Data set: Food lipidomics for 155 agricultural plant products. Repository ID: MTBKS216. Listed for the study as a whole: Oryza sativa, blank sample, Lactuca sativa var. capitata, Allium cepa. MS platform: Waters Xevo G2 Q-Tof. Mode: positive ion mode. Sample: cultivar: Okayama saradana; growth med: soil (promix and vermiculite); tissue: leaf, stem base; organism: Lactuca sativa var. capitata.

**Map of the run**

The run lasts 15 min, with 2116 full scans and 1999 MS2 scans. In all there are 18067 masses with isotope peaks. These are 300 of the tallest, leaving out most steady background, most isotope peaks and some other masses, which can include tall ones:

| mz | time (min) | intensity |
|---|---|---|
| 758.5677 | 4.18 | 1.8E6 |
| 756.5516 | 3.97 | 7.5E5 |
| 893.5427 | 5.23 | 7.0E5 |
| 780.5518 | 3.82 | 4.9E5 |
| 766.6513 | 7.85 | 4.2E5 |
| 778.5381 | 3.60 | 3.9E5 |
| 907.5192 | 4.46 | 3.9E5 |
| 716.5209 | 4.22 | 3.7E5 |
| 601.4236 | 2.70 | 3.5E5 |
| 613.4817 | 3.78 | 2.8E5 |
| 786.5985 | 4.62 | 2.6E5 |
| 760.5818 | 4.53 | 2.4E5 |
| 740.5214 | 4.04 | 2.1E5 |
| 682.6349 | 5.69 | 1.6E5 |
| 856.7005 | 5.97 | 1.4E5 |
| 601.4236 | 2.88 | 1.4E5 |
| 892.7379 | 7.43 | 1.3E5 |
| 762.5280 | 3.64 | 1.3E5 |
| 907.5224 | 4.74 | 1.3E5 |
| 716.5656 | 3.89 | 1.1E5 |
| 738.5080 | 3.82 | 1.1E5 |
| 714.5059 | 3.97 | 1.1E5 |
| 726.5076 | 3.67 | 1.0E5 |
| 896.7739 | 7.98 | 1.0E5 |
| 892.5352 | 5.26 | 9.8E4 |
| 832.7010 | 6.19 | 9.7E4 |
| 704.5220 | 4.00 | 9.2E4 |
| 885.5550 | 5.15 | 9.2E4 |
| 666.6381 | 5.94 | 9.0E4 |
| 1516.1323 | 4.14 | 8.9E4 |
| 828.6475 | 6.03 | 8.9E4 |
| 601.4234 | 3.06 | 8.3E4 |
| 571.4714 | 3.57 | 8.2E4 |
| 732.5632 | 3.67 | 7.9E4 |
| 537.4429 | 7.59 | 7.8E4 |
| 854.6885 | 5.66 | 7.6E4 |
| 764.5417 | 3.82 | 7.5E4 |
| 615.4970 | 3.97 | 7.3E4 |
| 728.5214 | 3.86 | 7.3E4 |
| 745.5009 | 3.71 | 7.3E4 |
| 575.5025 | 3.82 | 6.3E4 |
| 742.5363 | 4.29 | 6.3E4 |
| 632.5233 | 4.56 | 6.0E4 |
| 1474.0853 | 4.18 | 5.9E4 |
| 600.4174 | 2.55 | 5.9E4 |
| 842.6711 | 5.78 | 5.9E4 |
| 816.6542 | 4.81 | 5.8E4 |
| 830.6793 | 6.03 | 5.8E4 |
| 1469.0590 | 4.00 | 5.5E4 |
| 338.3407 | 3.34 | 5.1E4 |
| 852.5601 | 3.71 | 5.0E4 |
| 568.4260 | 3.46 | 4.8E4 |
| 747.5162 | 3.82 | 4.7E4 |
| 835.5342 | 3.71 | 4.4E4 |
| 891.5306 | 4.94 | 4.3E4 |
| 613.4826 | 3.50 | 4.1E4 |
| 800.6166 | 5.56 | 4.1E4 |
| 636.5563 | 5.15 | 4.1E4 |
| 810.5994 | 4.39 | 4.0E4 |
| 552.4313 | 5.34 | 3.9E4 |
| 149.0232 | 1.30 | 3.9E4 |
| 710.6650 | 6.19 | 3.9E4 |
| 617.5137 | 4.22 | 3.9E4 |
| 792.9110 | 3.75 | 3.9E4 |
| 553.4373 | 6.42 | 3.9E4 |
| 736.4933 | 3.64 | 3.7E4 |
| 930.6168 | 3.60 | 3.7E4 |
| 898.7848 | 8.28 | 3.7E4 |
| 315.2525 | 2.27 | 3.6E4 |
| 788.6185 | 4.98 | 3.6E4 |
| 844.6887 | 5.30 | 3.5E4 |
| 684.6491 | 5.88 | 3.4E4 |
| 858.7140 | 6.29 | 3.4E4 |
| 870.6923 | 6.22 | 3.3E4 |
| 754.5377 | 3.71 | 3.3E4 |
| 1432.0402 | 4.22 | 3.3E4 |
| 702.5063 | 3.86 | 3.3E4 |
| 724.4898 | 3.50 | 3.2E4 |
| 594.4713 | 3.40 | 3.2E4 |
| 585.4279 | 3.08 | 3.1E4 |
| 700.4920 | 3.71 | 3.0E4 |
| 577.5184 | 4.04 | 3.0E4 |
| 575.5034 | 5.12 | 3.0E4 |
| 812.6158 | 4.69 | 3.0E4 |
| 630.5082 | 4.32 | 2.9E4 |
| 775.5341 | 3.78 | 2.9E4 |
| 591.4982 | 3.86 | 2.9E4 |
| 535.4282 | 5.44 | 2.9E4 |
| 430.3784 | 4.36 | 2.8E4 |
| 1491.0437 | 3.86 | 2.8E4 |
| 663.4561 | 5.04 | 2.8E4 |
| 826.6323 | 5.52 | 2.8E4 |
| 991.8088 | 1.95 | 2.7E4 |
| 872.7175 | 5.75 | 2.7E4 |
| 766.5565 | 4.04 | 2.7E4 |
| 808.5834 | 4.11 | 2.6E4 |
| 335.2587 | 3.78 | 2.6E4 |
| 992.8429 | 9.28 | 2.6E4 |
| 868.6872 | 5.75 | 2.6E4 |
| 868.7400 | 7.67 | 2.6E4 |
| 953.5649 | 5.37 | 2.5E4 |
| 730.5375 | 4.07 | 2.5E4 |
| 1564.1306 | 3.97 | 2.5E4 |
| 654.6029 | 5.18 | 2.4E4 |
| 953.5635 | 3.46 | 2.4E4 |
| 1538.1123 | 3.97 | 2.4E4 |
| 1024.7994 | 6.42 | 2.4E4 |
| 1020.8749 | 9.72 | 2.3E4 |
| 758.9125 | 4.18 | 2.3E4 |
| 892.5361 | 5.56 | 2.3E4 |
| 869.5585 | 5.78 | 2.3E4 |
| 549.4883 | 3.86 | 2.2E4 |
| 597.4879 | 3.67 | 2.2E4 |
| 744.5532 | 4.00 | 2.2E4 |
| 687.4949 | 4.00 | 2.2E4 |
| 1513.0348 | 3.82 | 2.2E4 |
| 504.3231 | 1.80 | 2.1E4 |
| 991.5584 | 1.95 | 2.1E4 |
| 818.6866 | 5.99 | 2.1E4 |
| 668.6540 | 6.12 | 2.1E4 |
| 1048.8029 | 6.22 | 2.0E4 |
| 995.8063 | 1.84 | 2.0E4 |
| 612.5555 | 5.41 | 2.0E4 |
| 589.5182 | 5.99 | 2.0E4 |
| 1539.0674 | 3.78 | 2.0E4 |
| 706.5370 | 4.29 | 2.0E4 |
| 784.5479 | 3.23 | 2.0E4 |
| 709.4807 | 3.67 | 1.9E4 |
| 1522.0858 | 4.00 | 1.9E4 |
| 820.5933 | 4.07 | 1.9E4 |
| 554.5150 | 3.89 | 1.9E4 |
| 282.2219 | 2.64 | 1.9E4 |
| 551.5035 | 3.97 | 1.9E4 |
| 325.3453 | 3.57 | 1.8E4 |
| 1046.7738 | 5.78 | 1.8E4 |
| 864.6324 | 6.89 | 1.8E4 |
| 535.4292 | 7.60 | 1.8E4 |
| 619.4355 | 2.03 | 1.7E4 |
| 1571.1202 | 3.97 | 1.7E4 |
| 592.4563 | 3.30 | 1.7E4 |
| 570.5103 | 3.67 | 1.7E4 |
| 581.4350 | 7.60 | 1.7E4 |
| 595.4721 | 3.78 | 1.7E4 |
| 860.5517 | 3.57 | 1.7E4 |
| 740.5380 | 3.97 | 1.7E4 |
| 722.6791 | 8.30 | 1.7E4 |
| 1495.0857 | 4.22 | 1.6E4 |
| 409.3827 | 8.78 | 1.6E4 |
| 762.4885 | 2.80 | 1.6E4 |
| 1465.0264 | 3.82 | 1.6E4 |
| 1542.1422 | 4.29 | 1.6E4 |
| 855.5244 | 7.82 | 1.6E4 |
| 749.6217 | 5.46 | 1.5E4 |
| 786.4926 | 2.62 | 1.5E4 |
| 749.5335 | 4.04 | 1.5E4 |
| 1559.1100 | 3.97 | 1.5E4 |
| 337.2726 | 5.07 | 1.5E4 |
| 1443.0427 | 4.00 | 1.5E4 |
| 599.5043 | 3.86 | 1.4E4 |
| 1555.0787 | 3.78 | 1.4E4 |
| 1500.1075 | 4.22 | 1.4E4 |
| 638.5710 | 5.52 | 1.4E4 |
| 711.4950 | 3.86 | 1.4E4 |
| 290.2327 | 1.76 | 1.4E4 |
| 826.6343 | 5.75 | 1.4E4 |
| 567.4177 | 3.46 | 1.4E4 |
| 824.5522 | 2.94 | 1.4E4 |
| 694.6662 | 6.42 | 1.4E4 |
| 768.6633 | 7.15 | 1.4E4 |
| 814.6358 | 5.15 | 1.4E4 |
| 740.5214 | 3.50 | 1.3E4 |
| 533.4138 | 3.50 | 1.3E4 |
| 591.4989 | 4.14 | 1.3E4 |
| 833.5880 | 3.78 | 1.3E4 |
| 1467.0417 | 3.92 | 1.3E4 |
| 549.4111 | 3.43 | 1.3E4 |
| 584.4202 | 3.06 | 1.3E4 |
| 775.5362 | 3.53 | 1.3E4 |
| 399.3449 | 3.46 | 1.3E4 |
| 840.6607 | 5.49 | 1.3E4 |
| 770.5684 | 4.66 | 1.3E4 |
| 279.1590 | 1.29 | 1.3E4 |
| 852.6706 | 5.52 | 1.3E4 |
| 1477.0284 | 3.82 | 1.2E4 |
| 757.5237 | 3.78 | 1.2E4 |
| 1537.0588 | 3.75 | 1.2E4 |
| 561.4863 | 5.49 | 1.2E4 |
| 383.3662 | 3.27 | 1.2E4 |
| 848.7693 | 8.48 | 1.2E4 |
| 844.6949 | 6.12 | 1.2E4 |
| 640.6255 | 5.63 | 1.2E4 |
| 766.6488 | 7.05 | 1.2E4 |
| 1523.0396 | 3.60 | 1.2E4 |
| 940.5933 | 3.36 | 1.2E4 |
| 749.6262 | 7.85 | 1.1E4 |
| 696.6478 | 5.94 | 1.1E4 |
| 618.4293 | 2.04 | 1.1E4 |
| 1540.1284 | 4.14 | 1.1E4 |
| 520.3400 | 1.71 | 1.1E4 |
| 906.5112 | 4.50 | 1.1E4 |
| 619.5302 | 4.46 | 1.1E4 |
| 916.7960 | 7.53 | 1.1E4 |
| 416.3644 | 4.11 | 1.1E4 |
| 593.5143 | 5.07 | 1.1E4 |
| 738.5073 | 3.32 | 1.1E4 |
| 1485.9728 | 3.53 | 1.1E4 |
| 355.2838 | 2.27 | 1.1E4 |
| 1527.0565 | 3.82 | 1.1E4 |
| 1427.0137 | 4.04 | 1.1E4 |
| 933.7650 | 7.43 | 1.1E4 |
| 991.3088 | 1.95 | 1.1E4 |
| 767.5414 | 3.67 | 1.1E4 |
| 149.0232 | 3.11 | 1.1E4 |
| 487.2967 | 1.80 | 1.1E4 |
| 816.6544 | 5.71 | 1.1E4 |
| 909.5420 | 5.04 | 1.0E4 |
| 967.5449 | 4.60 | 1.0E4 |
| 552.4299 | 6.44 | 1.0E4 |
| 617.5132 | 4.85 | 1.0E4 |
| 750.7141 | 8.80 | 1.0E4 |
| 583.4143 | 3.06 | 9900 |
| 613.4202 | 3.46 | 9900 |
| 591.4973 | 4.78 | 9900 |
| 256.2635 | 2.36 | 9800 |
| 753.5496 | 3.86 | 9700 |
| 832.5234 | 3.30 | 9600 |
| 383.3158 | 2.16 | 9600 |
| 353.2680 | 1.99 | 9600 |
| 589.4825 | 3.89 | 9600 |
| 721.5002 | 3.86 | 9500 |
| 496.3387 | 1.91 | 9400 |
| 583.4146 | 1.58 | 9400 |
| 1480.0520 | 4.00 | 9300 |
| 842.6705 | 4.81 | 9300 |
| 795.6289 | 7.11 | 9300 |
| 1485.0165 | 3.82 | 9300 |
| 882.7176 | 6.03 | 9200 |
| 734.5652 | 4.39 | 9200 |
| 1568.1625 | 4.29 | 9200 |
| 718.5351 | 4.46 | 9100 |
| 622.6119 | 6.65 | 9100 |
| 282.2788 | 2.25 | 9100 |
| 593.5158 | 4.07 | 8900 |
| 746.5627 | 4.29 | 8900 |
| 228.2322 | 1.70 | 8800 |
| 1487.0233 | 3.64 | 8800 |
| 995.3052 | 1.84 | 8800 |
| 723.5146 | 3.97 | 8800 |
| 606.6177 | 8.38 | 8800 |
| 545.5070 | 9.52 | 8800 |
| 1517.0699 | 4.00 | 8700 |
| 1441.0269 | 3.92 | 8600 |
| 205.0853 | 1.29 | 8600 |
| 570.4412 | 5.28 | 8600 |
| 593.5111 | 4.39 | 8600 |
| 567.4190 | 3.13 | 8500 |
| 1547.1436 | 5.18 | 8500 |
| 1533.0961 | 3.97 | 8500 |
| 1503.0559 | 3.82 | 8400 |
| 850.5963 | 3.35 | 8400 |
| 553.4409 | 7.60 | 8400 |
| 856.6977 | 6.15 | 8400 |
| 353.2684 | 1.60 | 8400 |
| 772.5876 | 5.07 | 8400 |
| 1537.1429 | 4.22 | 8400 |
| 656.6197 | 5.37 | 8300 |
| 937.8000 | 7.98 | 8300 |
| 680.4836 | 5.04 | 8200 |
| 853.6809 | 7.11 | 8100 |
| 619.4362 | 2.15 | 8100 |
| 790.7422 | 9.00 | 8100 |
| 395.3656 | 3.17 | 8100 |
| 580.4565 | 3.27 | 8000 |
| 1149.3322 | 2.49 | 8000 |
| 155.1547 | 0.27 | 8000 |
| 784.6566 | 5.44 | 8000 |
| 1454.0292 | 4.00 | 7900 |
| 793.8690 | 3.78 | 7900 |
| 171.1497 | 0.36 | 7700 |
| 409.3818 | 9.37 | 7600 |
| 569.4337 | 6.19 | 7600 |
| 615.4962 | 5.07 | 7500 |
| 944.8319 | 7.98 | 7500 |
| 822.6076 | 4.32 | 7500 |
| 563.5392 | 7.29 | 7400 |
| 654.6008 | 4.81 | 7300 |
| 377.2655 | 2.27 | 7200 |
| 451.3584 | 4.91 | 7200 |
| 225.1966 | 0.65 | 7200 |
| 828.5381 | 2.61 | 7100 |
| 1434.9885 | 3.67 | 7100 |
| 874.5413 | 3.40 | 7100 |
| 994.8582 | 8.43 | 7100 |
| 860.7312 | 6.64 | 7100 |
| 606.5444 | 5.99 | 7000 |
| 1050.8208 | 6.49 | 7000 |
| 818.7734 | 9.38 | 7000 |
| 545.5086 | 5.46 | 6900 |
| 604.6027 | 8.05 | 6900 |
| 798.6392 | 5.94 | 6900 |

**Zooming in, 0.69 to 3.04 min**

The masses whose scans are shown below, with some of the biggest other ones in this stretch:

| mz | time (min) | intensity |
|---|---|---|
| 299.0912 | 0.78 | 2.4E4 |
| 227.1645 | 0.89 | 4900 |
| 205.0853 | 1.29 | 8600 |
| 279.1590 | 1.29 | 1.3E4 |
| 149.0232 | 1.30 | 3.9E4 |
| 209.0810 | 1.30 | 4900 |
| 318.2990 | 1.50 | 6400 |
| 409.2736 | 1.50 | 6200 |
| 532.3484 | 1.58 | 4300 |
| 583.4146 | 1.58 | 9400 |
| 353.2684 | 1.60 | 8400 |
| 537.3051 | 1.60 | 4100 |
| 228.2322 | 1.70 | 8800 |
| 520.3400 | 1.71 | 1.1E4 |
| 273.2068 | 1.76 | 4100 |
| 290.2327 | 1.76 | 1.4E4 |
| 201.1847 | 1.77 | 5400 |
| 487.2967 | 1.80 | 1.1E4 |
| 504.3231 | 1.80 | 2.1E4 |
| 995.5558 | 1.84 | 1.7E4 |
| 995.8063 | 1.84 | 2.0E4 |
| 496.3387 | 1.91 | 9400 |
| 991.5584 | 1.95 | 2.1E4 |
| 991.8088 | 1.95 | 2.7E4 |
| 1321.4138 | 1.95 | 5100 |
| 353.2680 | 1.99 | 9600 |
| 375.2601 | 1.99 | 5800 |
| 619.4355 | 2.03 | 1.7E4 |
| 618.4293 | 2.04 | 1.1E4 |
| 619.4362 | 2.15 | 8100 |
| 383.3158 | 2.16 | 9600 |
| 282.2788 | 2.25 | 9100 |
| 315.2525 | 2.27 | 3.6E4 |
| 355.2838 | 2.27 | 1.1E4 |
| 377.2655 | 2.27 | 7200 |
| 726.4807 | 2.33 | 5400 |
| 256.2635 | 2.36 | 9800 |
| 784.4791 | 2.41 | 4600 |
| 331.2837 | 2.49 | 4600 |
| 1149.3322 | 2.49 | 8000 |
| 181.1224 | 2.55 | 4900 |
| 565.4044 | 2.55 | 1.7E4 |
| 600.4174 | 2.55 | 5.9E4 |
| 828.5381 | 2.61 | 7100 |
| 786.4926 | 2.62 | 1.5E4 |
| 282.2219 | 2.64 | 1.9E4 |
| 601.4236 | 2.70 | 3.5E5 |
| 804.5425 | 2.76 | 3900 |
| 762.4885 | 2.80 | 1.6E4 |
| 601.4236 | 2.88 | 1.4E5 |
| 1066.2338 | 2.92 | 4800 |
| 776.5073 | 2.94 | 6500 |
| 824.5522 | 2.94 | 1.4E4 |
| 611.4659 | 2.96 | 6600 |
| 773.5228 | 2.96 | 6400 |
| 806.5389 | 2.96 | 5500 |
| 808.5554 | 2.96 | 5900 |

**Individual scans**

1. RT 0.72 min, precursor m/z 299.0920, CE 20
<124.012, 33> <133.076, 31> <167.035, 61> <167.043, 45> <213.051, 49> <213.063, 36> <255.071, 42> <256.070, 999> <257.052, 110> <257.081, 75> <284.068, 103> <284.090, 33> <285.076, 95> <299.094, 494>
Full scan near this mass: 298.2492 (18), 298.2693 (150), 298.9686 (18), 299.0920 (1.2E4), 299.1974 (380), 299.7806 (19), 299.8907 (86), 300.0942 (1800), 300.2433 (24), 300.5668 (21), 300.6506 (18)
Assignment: Ion formula C17H15O5+; adduct and structure open. This scan alone may not settle the call. Some main peaks are unassigned, so the spectrum may be mixed.

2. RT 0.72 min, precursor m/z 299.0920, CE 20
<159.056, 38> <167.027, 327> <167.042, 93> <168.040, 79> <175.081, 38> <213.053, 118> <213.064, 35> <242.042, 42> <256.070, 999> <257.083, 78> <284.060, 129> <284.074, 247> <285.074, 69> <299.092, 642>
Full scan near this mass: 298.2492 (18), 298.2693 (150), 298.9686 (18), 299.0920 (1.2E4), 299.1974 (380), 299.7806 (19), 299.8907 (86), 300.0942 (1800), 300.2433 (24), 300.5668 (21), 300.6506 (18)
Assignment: Ion formula C17H15O5+; adduct and structure open. This scan alone may not settle the call. Some main peaks are unassigned, so the spectrum may be mixed.

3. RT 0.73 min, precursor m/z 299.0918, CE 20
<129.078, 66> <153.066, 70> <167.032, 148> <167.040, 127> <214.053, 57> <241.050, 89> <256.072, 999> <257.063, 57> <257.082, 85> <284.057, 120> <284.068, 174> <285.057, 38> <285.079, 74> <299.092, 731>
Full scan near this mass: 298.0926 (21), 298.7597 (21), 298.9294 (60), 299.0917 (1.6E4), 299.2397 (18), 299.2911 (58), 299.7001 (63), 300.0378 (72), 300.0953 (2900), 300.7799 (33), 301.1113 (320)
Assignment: [M+H]+ of C17H14O5, probably Apigenin dimethyl ether, COc1ccc(-c2cc(=O)c3c(O)cc(OC)cc3o2)cc1. Estimated probability 0.85.
Assigned peaks:
  299.092 C17H15O5+ (precursor)
  284.068 C16H12O5+•
  257.082 C15H13O4+
  256.072 C15H12O4+•
  241.050 C14H9O4+
Chance of each structure for C17H14O5 [M+H]+:
  0.85 Apigenin dimethyl ether, COc1ccc(-c2cc(=O)c3c(O)cc(OC)cc3o2)cc1
  0.15 not listed

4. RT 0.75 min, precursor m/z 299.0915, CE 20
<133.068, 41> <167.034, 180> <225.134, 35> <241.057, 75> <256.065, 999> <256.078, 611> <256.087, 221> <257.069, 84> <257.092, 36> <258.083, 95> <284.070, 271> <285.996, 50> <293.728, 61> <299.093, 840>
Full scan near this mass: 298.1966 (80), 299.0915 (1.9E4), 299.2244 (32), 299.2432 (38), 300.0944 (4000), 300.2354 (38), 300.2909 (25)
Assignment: Ion formula C17H15O5+; adduct and structure open. Some main peaks are unassigned, so the spectrum may be mixed.

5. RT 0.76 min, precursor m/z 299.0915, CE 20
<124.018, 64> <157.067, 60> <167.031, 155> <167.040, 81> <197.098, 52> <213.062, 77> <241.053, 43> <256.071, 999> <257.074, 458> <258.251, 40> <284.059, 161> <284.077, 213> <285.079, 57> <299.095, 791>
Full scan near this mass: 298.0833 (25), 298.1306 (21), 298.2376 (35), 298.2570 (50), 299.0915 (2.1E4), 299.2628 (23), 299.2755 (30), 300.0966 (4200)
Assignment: [M+H]+ of C17H14O5; a weak lead is Apigenin dimethyl ether, COc1ccc(-c2cc(=O)c3c(O)cc(OC)cc3o2)cc1 or something close to it. Estimated probability 0.56.
Assigned peaks:
  256.071 C15H12O4+•
Chance of each structure for C17H14O5 [M+H]+:
  0.10 Apigenin dimethyl ether, COc1ccc(-c2cc(=O)c3c(O)cc(OC)cc3o2)cc1
  0.03 COc1cccc(-c2cc(=O)c3c(O)cc(OC)cc3o2)c1
  0.87 not listed

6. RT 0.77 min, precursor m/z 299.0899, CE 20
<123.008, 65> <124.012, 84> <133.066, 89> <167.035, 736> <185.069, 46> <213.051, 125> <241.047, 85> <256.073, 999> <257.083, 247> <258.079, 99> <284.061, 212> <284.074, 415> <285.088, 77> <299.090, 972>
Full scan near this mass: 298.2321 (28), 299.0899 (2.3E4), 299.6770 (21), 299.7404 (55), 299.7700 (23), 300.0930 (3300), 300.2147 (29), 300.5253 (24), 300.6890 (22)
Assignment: Likely Apigenin dimethyl ether, COc1ccc(-c2cc(=O)c3c(O)cc(OC)cc3o2)cc1 or a close isomer (C17H14O5, [M+H]+). Estimated probability 0.89.
Assigned peaks:
  299.090 C17H15O5+ (precursor)
  256.073 C15H12O4+•
  167.035 C8H7O4+
Chance of each structure for C17H14O5 [M+H]+:
  0.14 Apigenin dimethyl ether, COc1ccc(-c2cc(=O)c3c(O)cc(OC)cc3o2)cc1
  0.07 5,7-dihydroxy-2-(4-methoxyphenyl)-8-methylchromen-4-one, COc1ccc(-c2cc(=O)c3c(O)cc(O)c(C)c3o2)cc1
  0.06 5,7-dihydroxy-2-(4-methoxyphenyl)-6-methylchromen-4-one, COc1ccc(-c2cc(=O)c3c(O)c(C)c(O)cc3o2)cc1
  0.03 5,6-dihydroxy-2-(4-methoxyphenyl)-7-methylchromen-4-one, COc1ccc(-c2cc(=O)c3c(O)c(O)c(C)cc3o2)cc1
  0.70 not listed

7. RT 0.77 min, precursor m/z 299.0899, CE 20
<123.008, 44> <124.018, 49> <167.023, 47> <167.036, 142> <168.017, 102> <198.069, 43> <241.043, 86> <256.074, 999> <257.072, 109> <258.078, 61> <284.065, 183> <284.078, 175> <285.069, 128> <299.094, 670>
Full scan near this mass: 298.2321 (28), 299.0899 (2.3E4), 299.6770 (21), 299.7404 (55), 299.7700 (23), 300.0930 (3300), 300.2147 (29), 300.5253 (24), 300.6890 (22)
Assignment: Likely Apigenin dimethyl ether, COc1ccc(-c2cc(=O)c3c(O)cc(OC)cc3o2)cc1 or a close isomer (C17H14O5, [M+H]+). Estimated probability 0.84.
Assigned peaks:
  299.094 C17H15O5+ (precursor)
  256.074 C15H12O4+•
Chance of each structure for C17H14O5 [M+H]+:
  0.35 Apigenin dimethyl ether, COc1ccc(-c2cc(=O)c3c(O)cc(OC)cc3o2)cc1
  0.08 COc1cccc(-c2cc(=O)c3c(O)cc(OC)cc3o2)c1
  0.07 COc1ccc(-c2cc(=O)c3c(C)cc(O)cc3o2)cc1O
  0.04 5,7-dihydroxy-2-(4-methoxyphenyl)-6-methylchromen-4-one, COc1ccc(-c2cc(=O)c3c(O)c(C)c(O)cc3o2)cc1
  0.46 not listed

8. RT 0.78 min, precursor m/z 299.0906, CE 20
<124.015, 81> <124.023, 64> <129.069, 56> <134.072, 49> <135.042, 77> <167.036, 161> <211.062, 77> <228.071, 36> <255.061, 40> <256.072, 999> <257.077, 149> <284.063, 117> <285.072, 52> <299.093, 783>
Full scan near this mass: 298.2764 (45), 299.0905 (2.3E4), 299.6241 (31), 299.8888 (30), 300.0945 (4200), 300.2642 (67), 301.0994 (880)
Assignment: Likely Apigenin dimethyl ether, COc1ccc(-c2cc(=O)c3c(O)cc(OC)cc3o2)cc1 or a close isomer (C17H14O5, [M+H]+). This scan alone may not settle the call. Estimated probability 0.78.
Assigned peaks:
  299.093 C17H15O5+ (precursor)
  256.072 C15H12O4+•
  211.062 C10H11O5+
  129.069 C10H9+
Chance of each structure for C17H14O5 [M+H]+:
  0.32 Apigenin dimethyl ether, COc1ccc(-c2cc(=O)c3c(O)cc(OC)cc3o2)cc1
  0.08 COc1cccc(-c2cc(=O)c3c(O)cc(OC)cc3o2)c1
  0.06 COc1ccc(-c2cc(=O)c3c(C)cc(O)cc3o2)cc1O
  0.04 5,7-dihydroxy-2-(4-methoxyphenyl)-6-methylchromen-4-one, COc1ccc(-c2cc(=O)c3c(O)c(C)c(O)cc3o2)cc1
  0.50 not listed

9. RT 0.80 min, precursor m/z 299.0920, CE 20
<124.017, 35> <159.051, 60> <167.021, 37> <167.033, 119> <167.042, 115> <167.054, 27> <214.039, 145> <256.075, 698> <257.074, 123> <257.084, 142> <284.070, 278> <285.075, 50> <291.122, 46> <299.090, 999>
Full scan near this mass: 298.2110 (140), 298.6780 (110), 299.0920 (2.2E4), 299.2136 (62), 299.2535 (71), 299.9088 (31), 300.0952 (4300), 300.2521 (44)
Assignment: Ion formula C17H15O5+; adduct and structure open.

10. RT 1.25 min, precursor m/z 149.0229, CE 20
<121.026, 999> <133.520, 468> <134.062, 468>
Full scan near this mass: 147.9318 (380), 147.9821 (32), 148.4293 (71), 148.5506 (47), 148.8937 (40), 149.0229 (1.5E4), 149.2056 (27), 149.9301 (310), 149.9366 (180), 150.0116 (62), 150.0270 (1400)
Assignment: Ion formula C8H5O3+; adduct and structure open. Possibly formed in the source.

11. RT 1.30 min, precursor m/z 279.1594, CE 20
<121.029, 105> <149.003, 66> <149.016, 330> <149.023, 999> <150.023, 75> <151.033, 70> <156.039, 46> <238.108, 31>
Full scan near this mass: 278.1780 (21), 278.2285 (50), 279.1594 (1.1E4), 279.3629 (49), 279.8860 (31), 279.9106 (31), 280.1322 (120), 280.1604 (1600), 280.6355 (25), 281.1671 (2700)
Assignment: Ion formula C16H23O4+; adduct and structure open. This scan alone may not settle the call. Estimated probability 0.96.
Assigned peaks:
  149.023 C8H5O3+
  121.029 C7H5O2+
Chance of each structure for C16H22O4 [M+H]+:
  0.09 Dibutyl phthalate, CCCCOC(=O)c1ccccc1C(=O)OCCCC
  0.06 2-O-butan-2-yl 1-O-butyl benzene-1,2-dicarboxylate, CCCCOC(=O)c1ccccc1C(=O)OC(C)CC
  0.85 not listed

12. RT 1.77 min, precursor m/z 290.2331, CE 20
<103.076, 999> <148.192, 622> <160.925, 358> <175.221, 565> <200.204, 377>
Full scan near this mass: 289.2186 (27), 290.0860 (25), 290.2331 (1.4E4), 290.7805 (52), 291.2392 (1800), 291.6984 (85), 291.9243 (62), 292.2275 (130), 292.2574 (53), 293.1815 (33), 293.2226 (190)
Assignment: Best ion formula, uncertain: C15H32NO4+. Some main peaks are unassigned, so the spectrum may be mixed.

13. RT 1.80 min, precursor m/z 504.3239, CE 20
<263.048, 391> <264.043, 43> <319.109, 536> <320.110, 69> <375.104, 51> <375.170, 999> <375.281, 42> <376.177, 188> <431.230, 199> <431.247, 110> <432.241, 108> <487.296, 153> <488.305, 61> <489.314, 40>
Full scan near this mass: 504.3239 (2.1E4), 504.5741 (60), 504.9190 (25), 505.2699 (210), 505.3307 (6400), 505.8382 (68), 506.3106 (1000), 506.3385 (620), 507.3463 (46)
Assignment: Tentatively CC(C)(C)c1cc2c(c(C(C)(C)C)c1)OP(=O)(O)Oc1c(cc(C(C)(C)C)cc1C(C)(C)C)C2 (C29H43O4P, [M+NH4]+). Estimated probability 0.60.
Assigned peaks:
  487.296 C29H44O4P+
  432.241 C25H37O4P+•
  376.177 C21H29O4P+•
  375.170 C21H28O4P+
  319.109 C17H20O4P+
Chance of each structure for C29H43O4P [M+NH4]+:
  0.60 CC(C)(C)c1cc2c(c(C(C)(C)C)c1)OP(=O)(O)Oc1c(cc(C(C)(C)C)cc1C(C)(C)C)C2
  0.40 not listed

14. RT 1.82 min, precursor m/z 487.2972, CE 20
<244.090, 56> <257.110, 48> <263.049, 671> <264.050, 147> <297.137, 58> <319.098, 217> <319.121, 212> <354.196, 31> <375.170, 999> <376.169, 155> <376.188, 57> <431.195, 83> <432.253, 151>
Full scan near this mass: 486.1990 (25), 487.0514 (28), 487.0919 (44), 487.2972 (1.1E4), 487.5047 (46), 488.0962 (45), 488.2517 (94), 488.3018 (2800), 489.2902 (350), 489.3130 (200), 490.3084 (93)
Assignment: Elutes with scan 13, and the two masses fit one molecule, C29H43O4P, as [M+NH4]+ there and [M+H]+ here. So this ion is probably C29H44O4P+.

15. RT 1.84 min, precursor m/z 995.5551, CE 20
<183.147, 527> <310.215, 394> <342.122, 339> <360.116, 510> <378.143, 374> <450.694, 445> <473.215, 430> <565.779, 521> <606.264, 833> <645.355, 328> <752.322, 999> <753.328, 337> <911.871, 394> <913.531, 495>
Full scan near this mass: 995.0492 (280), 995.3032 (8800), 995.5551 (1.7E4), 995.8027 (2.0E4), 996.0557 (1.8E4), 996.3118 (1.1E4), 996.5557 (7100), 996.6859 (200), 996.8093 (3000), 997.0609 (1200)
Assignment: Likely multiply charged ion. Another ion of the same compound would help confirm this. Estimated probability 0.90. The spectrum may be mixed.

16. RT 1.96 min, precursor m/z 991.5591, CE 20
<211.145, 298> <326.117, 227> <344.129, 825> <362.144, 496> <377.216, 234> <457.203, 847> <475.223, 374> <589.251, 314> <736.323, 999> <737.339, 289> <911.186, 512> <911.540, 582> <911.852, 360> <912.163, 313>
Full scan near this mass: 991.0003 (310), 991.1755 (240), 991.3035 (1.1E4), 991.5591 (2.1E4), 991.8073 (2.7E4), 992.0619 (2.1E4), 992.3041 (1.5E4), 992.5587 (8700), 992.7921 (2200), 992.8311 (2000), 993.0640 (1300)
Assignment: Likely multiply charged ion. Another ion of the same compound would help confirm this. Estimated probability 0.90. The spectrum may be mixed.

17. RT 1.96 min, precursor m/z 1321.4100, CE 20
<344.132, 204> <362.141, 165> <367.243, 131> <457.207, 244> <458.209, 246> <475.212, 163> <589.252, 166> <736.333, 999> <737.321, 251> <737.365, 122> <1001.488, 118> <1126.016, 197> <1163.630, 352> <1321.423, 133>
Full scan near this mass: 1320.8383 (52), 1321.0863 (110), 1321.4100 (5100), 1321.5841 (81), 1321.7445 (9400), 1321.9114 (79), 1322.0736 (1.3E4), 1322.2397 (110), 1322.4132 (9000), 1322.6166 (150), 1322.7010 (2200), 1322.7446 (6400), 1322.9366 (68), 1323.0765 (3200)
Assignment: Likely multiply charged ion. Another ion of the same compound would help confirm this. Estimated probability 0.90. The spectrum may be mixed.

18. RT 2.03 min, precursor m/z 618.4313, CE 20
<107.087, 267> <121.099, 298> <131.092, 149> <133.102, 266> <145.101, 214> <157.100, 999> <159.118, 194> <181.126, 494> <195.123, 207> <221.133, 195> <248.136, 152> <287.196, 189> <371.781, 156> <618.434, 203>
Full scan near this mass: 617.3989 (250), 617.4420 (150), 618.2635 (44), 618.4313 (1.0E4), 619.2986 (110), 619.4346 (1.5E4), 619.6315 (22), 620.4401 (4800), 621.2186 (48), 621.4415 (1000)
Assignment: By mass alone: 145.101 C11H13+, 133.102 C10H13+. No formula scored well. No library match.

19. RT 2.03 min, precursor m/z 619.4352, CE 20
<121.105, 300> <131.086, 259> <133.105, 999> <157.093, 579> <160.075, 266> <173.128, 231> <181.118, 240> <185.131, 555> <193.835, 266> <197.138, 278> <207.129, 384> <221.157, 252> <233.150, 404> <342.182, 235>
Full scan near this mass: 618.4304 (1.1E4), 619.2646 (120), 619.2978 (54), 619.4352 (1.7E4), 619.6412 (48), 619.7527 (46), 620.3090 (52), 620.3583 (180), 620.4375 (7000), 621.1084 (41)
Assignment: By mass alone: 131.086 C10H11+. No formula scored well. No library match.

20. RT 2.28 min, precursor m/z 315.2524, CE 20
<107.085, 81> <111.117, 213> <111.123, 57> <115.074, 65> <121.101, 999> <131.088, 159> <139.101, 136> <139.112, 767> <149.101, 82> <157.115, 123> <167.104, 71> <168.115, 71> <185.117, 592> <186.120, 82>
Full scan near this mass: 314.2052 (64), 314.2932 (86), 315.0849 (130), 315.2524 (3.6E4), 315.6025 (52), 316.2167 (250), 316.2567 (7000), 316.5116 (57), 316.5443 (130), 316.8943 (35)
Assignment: Likely formula C18H34O4 ([M+H]+, ion C18H35O4+). This scan alone may not settle the call. Estimated probability 0.84.
Assigned peaks:
  185.117 C10H17O3+
  139.112 C9H15O+
  111.117 C8H15+
  107.085 C8H11+
Chance of each structure for C18H34O4 [M+H]+:
  0.29 Dibutyl sebacate, CCCCOC(=O)CCCCCCCCC(=O)OCCCC
  0.03 10-octoxy-10-oxodecanoic acid, CCCCCCCCOC(=O)CCCCCCCCC(=O)O
  0.03 bis(2-methylpropyl) decanedioate, CC(C)COC(=O)CCCCCCCCC(=O)OCC(C)C
  0.65 not listed

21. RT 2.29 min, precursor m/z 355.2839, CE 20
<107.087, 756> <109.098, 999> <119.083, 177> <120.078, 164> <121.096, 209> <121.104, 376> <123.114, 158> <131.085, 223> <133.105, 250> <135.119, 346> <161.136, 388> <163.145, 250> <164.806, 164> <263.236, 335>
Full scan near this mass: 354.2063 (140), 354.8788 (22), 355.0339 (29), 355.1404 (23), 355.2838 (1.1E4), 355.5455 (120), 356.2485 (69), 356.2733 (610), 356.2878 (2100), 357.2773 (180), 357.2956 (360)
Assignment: Best ion formula, uncertain: C21H39O4+. Some main peaks are unassigned, so the spectrum may be mixed.

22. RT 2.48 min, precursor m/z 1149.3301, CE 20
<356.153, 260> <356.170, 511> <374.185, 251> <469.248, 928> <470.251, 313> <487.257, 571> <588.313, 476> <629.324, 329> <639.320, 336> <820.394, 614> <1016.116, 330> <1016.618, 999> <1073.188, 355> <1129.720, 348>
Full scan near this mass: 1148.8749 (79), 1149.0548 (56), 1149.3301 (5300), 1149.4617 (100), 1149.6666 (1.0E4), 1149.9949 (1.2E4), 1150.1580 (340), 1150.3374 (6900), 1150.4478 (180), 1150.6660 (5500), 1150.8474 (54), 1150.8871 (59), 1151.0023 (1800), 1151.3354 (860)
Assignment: Likely multiply charged ion. Another ion of the same compound would help confirm this. Estimated probability 0.90. The spectrum may be mixed.

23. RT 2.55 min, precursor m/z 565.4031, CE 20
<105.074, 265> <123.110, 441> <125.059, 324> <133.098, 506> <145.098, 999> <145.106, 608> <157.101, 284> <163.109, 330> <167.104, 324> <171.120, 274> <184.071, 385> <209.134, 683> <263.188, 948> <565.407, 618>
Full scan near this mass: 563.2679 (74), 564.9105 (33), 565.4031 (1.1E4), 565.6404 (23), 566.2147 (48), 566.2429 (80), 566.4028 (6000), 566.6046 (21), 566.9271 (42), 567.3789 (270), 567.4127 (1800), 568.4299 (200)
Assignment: By mass alone: 157.101 C12H13+. No formula scored well. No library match.

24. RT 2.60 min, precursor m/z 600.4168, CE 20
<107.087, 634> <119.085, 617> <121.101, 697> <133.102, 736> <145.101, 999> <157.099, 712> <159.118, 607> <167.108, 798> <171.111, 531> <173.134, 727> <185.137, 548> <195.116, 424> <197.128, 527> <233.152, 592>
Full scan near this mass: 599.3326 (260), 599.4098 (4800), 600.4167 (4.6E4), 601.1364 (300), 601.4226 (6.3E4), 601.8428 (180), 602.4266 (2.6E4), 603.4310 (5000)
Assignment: By mass alone: 173.134 C13H17+, 167.108 C10H15O2+, 159.118 C12H15+, 145.101 C11H13+, 133.102 C10H13+, 119.085 C9H11+. No formula scored well. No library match.

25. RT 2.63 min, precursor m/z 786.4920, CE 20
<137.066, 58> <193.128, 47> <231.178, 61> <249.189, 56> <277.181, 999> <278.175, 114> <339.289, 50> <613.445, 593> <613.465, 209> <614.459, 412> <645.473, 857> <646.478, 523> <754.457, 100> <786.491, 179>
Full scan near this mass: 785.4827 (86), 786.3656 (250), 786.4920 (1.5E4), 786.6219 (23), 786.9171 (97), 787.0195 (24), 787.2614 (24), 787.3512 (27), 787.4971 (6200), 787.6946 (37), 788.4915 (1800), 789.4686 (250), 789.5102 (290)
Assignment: Best ion formula, uncertain: C41H73NO11P+. Estimated probability 0.51.
Assigned peaks:
  786.491 C41H73NO11P+ (precursor)
  646.478 C35H69NO7P+
  645.473 C39H65O7+
  613.465 C35H65O8+
  339.289 C21H39O3+
  278.175 C16H24NO3+
  277.181 C17H25O3+
Chance of each structure for C41H72NO11P [M+H]+:
  0.06 CCCCCC=CCC=CCCCCCCCC(=O)OC(COC(=O)CC=CCC1C(O)CC(O)C1C=CC(O)CCCCC)COP(=O)(O)OCCN
  0.04 CCCCCCC=CCCCCCCCC(=O)OCC(COP(=O)(O)OCCN)OC(=O)CCCC=CCC1C(O)CC(=O)C1C=CC(O)CCCCC
  0.04 CCCCCC=CCC=CCCCCCCCC(=O)OCC(COP(=O)(O)OCCN)OC(=O)CC=CCC1C(O)CC(O)C1C=CC(O)CCCCC
  0.04 CCC=CCC(O)C=CC1C2CC(OO2)C1CC=CCCCC(=O)OC(COC(=O)CCCCCCCCCCCCCCC)COP(=O)(O)OCCN
  0.82 not listed

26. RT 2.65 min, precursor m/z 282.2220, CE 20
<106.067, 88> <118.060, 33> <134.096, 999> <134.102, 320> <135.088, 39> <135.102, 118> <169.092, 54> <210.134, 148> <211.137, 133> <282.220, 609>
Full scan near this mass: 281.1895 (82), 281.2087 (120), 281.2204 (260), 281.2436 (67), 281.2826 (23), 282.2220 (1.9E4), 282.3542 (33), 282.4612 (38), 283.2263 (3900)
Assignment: Best ion formula, uncertain: C20H28N+. This scan alone may not settle the call. Estimated probability 0.85.
Assigned peaks:
  282.220 C20H28N+ (precursor)
  211.137 C15H17N+•
  134.096 C9H12N+
Chance of each structure for C20H27N [M+H]+:
  0.28 N-phenyl-4-(2,4,4-trimethylpentan-2-yl)aniline, CC(C)(C)CC(C)(C)c1ccc(Nc2ccccc2)cc1
  0.08 DBDPA, CC(C)(C)c1ccc(Nc2ccc(C(C)(C)C)cc2)cc1
  0.64 not listed

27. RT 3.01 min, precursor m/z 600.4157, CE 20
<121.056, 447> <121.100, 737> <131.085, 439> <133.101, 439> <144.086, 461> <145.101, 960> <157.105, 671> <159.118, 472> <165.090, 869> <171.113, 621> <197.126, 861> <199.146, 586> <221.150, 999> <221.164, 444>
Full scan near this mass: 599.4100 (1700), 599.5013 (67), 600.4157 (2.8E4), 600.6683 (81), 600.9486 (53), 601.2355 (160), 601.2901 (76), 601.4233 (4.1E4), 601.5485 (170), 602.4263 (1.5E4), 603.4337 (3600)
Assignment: By mass alone: 159.118 C12H15+, 145.101 C11H13+, 133.101 C10H13+. No formula scored well. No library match.

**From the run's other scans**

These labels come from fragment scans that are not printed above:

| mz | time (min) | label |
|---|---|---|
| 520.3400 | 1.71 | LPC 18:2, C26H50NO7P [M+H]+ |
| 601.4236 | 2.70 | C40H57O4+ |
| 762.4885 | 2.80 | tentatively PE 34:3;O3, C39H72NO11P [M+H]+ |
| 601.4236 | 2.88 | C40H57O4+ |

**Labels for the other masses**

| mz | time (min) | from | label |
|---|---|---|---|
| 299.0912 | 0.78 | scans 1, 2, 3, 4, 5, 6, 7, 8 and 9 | likely Apigenin dimethyl ether, C17H14O5 [M+H]+ |
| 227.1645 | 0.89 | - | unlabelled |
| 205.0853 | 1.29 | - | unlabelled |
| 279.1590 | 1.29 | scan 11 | probably C16H23O4+ |
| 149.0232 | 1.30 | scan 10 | probably C8H5O3+ |
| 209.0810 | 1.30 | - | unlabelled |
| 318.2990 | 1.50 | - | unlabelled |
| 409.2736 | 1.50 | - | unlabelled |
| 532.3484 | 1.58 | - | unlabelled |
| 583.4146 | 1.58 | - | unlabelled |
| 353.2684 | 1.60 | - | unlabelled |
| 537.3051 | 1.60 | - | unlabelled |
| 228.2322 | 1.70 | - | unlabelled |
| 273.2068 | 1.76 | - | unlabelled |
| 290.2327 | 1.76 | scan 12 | tentatively C15H32NO4+ (the spectrum may be mixed) |
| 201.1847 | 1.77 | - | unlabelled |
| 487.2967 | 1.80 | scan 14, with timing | probably [M+H]+ of the molecule that gives 504.3231 (C29H43O4P), usually a lab contaminant |
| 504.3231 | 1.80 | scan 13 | tentatively CC(C)(C)c1cc2c(c(C(C)(C)C)c1)OP(=O)(O)Oc1c(cc(C(C)(C)C)cc1C(C)(C)C)C2, C29H43O4P [M+NH4]+, usually a lab contaminant |
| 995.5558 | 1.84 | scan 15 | probably a multiply charged ion |
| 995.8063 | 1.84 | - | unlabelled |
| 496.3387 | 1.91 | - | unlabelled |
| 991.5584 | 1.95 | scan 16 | probably a multiply charged ion |
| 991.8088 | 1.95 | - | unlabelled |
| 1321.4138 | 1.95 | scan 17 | probably a multiply charged ion |
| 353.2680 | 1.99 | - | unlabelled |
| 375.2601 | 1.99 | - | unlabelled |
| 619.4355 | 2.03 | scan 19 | unlabelled |
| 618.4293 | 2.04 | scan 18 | unlabelled |
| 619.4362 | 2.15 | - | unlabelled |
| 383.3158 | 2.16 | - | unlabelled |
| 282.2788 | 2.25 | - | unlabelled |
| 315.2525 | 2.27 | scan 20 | probably C18H34O4 [M+H]+ |
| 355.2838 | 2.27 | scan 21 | tentatively C21H39O4+ (the spectrum may be mixed) |
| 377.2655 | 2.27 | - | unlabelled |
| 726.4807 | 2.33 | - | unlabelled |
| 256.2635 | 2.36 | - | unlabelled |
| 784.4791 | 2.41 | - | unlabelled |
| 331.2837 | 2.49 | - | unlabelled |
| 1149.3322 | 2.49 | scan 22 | probably a multiply charged ion |
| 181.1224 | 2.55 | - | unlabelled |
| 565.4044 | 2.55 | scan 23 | unlabelled |
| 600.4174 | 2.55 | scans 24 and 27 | unlabelled |
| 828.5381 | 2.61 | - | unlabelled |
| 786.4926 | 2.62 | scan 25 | tentatively C41H73NO11P+ |
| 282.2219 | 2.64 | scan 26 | tentatively C20H28N+ |
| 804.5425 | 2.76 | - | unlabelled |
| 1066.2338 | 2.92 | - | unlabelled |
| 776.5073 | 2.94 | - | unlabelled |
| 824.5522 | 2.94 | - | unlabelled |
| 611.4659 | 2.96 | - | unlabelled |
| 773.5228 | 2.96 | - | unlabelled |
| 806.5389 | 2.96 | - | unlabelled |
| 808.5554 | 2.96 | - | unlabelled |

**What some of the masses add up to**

- At 1.80 min, 2 masses probably come from one molecule, tentatively CC(C)(C)c1cc2c(c(C(C)(C)C)c1)OP(=O)(O)Oc1c(cc(C(C)(C)C)cc1C(C)(C)C)C2 (C29H43O4P), usually a lab contaminant: 504.3231 [M+NH4]+ and 487.2967 [M+H]+.